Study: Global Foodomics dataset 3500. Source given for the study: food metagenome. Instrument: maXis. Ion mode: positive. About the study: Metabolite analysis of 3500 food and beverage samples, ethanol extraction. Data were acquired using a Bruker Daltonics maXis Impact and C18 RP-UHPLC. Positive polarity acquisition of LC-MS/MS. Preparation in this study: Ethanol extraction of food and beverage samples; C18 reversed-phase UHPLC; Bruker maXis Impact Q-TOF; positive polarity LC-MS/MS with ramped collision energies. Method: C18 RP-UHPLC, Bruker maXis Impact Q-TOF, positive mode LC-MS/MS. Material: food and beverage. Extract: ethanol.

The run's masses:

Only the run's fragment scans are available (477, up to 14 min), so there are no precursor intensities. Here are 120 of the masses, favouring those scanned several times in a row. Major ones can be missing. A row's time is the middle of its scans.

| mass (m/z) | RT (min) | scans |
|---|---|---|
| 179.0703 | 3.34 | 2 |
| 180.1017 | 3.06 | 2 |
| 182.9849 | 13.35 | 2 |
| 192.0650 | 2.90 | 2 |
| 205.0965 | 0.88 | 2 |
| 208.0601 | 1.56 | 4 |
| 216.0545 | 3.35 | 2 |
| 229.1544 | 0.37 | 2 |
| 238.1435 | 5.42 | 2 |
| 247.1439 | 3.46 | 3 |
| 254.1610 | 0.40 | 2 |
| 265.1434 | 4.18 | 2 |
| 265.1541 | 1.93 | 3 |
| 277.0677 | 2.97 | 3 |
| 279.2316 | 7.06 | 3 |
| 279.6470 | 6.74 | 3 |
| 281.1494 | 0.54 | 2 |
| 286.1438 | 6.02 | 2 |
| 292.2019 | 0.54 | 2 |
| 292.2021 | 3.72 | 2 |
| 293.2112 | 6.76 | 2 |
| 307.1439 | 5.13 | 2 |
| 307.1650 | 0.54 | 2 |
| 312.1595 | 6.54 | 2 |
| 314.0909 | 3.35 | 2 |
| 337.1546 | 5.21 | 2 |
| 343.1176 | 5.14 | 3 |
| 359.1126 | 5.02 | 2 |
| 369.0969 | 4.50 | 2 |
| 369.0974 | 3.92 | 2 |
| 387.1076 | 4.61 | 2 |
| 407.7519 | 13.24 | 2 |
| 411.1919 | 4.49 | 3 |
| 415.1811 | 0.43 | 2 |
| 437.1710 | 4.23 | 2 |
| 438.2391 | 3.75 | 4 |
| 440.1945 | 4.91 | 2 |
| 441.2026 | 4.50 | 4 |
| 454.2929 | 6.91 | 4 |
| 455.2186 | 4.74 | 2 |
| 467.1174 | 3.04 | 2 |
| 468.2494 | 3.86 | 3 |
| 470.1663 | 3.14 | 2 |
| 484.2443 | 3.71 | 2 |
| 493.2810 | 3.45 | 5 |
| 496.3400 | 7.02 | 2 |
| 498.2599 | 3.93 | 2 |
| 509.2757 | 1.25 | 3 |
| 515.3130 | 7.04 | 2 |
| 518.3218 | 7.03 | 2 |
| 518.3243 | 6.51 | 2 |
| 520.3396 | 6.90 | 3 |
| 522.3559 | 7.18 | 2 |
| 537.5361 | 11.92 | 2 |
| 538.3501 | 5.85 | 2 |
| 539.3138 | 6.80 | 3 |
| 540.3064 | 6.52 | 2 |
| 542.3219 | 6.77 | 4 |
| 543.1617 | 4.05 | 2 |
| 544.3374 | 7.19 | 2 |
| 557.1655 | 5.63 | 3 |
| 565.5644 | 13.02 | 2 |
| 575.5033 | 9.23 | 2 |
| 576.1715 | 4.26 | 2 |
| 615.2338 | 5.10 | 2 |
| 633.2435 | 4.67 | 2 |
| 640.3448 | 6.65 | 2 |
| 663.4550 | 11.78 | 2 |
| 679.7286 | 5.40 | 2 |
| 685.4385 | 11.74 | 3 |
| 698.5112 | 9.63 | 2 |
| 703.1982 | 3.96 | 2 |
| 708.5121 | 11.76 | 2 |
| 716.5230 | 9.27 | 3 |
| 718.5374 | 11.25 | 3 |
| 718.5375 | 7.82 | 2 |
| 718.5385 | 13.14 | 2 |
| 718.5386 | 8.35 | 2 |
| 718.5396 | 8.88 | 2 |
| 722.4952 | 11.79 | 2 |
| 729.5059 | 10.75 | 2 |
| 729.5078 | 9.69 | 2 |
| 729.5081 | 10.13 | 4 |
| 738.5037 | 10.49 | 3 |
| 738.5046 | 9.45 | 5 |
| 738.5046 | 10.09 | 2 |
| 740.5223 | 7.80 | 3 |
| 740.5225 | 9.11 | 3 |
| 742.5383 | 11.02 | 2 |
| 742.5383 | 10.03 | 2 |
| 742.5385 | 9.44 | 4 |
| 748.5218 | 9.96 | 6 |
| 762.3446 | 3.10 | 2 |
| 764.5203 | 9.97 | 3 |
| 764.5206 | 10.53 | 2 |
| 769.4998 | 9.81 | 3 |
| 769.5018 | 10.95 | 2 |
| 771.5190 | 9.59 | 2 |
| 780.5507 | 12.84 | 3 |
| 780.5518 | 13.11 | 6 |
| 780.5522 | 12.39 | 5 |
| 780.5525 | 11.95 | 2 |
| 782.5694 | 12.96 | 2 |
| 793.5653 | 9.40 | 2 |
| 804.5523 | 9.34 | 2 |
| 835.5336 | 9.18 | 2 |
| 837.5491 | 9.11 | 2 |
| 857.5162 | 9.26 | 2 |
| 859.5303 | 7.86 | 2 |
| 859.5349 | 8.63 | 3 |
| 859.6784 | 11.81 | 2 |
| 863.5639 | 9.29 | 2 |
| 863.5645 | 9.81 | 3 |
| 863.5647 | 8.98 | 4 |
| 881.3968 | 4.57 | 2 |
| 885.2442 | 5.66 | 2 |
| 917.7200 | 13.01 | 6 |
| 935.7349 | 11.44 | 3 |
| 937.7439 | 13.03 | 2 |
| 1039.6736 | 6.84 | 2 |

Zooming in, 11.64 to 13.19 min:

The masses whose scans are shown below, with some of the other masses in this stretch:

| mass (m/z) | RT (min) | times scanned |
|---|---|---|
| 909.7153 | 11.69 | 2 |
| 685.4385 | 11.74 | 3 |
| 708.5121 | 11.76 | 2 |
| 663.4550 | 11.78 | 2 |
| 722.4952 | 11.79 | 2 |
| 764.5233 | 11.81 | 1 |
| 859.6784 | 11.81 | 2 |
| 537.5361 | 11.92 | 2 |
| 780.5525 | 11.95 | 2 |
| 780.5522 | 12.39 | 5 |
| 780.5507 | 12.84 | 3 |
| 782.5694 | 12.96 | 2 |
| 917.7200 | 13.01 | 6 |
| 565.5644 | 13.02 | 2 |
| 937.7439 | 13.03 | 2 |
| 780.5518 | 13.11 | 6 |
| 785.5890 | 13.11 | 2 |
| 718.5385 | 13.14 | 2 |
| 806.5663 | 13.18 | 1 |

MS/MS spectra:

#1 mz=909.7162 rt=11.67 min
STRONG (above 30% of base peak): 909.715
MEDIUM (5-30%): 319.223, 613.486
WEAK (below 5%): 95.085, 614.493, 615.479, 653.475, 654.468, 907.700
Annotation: Tentative composition C55H98NaO8+.
Peak formulas, by exact mass: 95.085 C7H11+; 319.223 C18H32NaO3+; 613.486 C39H65O5+; 614.493 C39H66O5+•; 653.475 C39H66NaO6+; 909.715 C55H98NaO8+ (precursor)

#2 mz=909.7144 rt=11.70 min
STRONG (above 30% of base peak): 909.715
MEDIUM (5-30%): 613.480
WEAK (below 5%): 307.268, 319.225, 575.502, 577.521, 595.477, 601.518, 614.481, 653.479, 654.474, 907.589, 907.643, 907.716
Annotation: Tentative composition C55H98NaO8+. A better scan would help confirm this.

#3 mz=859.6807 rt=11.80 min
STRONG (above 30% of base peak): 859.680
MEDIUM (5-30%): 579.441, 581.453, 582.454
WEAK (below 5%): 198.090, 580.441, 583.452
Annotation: Tentative composition C54H92NaO6+.
Peak formulas, by exact mass: 580.441 C36H61NaO4+•; 859.680 C54H92NaO6+ (precursor)

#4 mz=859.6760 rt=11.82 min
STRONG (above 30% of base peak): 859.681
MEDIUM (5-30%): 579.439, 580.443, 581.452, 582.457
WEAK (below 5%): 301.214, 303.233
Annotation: Tentative composition C54H92NaO6+.
Peak formulas, by exact mass: 303.233 C20H31O2+; 859.681 C54H92NaO6+ (precursor)

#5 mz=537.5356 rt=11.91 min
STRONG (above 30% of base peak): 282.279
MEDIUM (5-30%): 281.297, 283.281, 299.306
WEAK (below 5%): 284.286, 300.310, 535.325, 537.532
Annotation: [M+H]+ of C34H68N2O2; a weak lead is N-[2-(hexadecanoylamino)ethyl]hexadecanamide, CCCCCCCCCCCCCCCC(=O)NCCNC(=O)CCCCCCCCCCCCCCC or something close to it. Likely class: Fatty Acyls. A better scan would help confirm this.
Peak formulas, by exact mass: 282.279 C18H36NO+; 299.306 C18H39N2O+; 537.532 C34H69N2O2+ (precursor)

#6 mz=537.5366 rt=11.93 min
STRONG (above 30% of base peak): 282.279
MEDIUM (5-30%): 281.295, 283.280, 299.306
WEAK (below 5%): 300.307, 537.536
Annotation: [M+H]+ of C34H68N2O2; a weak lead is N-[2-(hexadecanoylamino)ethyl]hexadecanamide, CCCCCCCCCCCCCCCC(=O)NCCNC(=O)CCCCCCCCCCCCCCC or something close to it. Likely class: Fatty Acyls.
Peak formulas, by exact mass: 281.295 C18H37N2+; 282.279 C18H36NO+; 299.306 C18H39N2O+; 537.536 C34H69N2O2+ (precursor)

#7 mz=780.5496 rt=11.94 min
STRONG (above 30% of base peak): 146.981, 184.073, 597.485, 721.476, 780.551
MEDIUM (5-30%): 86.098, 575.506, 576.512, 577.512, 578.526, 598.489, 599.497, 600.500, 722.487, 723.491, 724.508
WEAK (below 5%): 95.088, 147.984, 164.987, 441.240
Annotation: C42H80NNaO8P+; most likely C42H80NO8P as [M+Na]+. No structure assigned. Likely class: Glycerophospholipids.
Peak formulas, by exact mass: 146.981 C2H5NaO4P+; 721.476 C39H71NaO8P+ loss of C3H9N; 722.487 C39H72NaO8P+•; 723.491 C39H73NaO8P+ loss of C3H7N; 780.551 C42H80NNaO8P+ (precursor)

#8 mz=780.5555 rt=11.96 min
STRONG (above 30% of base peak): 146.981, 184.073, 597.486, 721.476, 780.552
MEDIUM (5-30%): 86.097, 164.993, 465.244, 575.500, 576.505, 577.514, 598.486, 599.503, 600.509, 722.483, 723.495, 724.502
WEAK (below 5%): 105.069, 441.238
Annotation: C42H80NNaO8P+; most likely C42H80NO8P as [M+Na]+. No structure assigned. Likely class: Glycerophospholipids.
Peak formulas, by exact mass: 86.097 C5H12N+; 146.981 C2H5NaO4P+; 721.476 C39H71NaO8P+ loss of C3H9N; 722.483 C39H72NaO8P+•; 723.495 C39H73NaO8P+ loss of C3H7N; 780.552 C42H80NNaO8P+ (precursor)

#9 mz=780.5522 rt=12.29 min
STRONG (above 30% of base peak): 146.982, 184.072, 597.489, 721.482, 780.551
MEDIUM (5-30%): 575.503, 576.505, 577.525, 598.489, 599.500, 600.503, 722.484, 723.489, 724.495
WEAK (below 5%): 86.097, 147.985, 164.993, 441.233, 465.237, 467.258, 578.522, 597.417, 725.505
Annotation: C42H80NNaO8P+; most likely C42H80NO8P as [M+Na]+. No structure assigned. Likely class: Glycerophospholipids.
Peak formulas, by exact mass: 86.097 C5H12N+; 146.982 C2H5NaO4P+; 577.525 C40H67NO+•; 598.489 C33H70NNaO4P+ loss of C9H10O4; 721.482 C39H71NaO8P+ loss of C3H9N; 723.489 C39H73NaO8P+ loss of C3H7N; 780.551 C42H80NNaO8P+ (precursor)

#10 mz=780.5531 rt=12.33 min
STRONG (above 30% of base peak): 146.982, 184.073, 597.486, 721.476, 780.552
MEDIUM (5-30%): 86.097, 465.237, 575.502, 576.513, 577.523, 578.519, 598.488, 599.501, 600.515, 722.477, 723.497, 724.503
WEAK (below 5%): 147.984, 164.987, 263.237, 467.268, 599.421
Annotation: C42H80NNaO8P+; most likely C42H80NO8P as [M+Na]+. No structure assigned. Likely class: Glycerophospholipids.
Peak formulas, by exact mass: 86.097 C5H12N+; 146.982 C2H5NaO4P+; 465.237 C23H39NaO6P+; 721.476 C39H71NaO8P+ loss of C3H9N; 723.497 C39H73NaO8P+ loss of C3H7N; 780.552 C42H80NNaO8P+ (precursor)

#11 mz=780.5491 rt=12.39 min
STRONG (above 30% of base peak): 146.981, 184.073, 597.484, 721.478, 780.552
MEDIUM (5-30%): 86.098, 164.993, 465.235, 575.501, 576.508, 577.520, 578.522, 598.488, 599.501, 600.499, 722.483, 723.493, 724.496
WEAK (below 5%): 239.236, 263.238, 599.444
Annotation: C42H80NNaO8P+; most likely C42H80NO8P as [M+Na]+. No structure assigned. Likely class: Glycerophospholipids.
Peak formulas, by exact mass: 146.981 C2H5NaO4P+; 164.993 C2H7NaO5P+; 465.235 C23H39NaO6P+; 577.520 C37H69O4+; 721.478 C39H71NaO8P+ loss of C3H9N; 722.483 C39H72NaO8P+•; 723.493 C39H73NaO8P+ loss of C3H7N; 780.552 C42H80NNaO8P+ (precursor)

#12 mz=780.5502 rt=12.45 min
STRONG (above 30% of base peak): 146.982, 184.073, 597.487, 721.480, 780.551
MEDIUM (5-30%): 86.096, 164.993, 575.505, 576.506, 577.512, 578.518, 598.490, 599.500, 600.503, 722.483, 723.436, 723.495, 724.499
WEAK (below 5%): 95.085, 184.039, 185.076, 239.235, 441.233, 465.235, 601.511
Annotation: C42H80NNaO8P+; most likely C42H80NO8P as [M+Na]+. No structure assigned. Likely class: Glycerophospholipids.
Peak formulas, by exact mass: 86.096 C5H12N+; 146.982 C2H5NaO4P+; 721.480 C39H71NaO8P+ loss of C3H9N; 723.495 C39H73NaO8P+ loss of C3H7N; 780.551 C42H80NNaO8P+ (precursor)

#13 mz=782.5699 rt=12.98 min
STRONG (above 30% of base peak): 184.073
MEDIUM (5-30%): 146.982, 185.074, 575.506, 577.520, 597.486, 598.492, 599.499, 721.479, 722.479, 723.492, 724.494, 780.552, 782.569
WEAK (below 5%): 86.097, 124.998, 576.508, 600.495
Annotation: Tentative composition C42H82NNaO8P+. Likely class: Glycerophospholipids.
Peak formulas, by exact mass: 146.982 C2H5NaO4P+; 723.492 C39H73NaO8P+ loss of C3H9N; 782.569 C42H82NNaO8P+ (precursor)

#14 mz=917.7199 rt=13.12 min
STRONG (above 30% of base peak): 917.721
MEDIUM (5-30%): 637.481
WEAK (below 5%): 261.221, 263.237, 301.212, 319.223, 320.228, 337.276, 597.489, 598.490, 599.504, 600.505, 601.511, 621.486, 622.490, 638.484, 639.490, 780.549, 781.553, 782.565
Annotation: Tentative composition C57H98NaO7+.
Peak formulas, by exact mass: 261.221 C18H29O+; 263.237 C18H31O+; 301.212 C18H30NaO2+; 319.223 C18H32NaO3+; 597.489 C39H65O4+; 598.490 C37H67NaO4+•; 639.490 C39H68NaO5+; 917.721 C57H98NaO7+ (precursor)

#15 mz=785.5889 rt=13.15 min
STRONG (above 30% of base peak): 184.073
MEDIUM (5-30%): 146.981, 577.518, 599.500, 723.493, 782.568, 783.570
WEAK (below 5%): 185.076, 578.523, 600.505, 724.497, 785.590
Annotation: Likely the lipid PC 36:3 (C44H82NO8P, [M+H]+). The selected precursor is its M+1 isotope peak.

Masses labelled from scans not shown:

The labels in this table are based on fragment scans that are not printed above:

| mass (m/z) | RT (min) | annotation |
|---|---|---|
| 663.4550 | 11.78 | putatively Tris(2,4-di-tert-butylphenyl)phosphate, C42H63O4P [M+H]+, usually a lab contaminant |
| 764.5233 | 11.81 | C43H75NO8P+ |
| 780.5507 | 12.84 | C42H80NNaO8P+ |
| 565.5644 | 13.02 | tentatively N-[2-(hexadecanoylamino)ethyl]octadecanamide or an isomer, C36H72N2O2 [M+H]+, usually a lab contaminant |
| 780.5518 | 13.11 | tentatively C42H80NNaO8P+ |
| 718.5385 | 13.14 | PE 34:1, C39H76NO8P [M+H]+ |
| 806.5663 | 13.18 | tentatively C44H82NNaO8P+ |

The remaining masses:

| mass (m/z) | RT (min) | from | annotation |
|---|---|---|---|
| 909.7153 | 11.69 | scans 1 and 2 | tentatively C55H98NaO8+ |
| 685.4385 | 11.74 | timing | probably [M+Na]+ of the molecule that gives 663.4550 (putatively Tris(2,4-di-tert-butylphenyl)phosphate), usually a lab contaminant |
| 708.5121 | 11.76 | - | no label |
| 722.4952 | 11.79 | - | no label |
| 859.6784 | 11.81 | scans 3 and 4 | tentatively C54H92NaO6+ |
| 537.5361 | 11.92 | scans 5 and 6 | tentatively N-[2-(hexadecanoylamino)ethyl]hexadecanamide or an isomer, C34H68N2O2 [M+H]+, usually a lab contaminant |
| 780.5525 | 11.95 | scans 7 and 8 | probably C42H80NO8P [M+Na]+ |
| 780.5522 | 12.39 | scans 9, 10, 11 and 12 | probably C42H80NO8P [M+Na]+ |
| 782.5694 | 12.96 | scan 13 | tentatively C42H82NNaO8P+ |
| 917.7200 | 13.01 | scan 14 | tentatively C57H98NaO7+ |
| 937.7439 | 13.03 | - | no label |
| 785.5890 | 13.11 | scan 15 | perhaps an isotope peak of C44H83NO8P+ |

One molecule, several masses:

- At 11.78 min, 2 masses probably come from one molecule, putatively Tris(2,4-di-tert-butylphenyl)phosphate (C42H63O4P), usually a lab contaminant: 663.4550 [M+H]+ and 685.4385 [M+Na]+.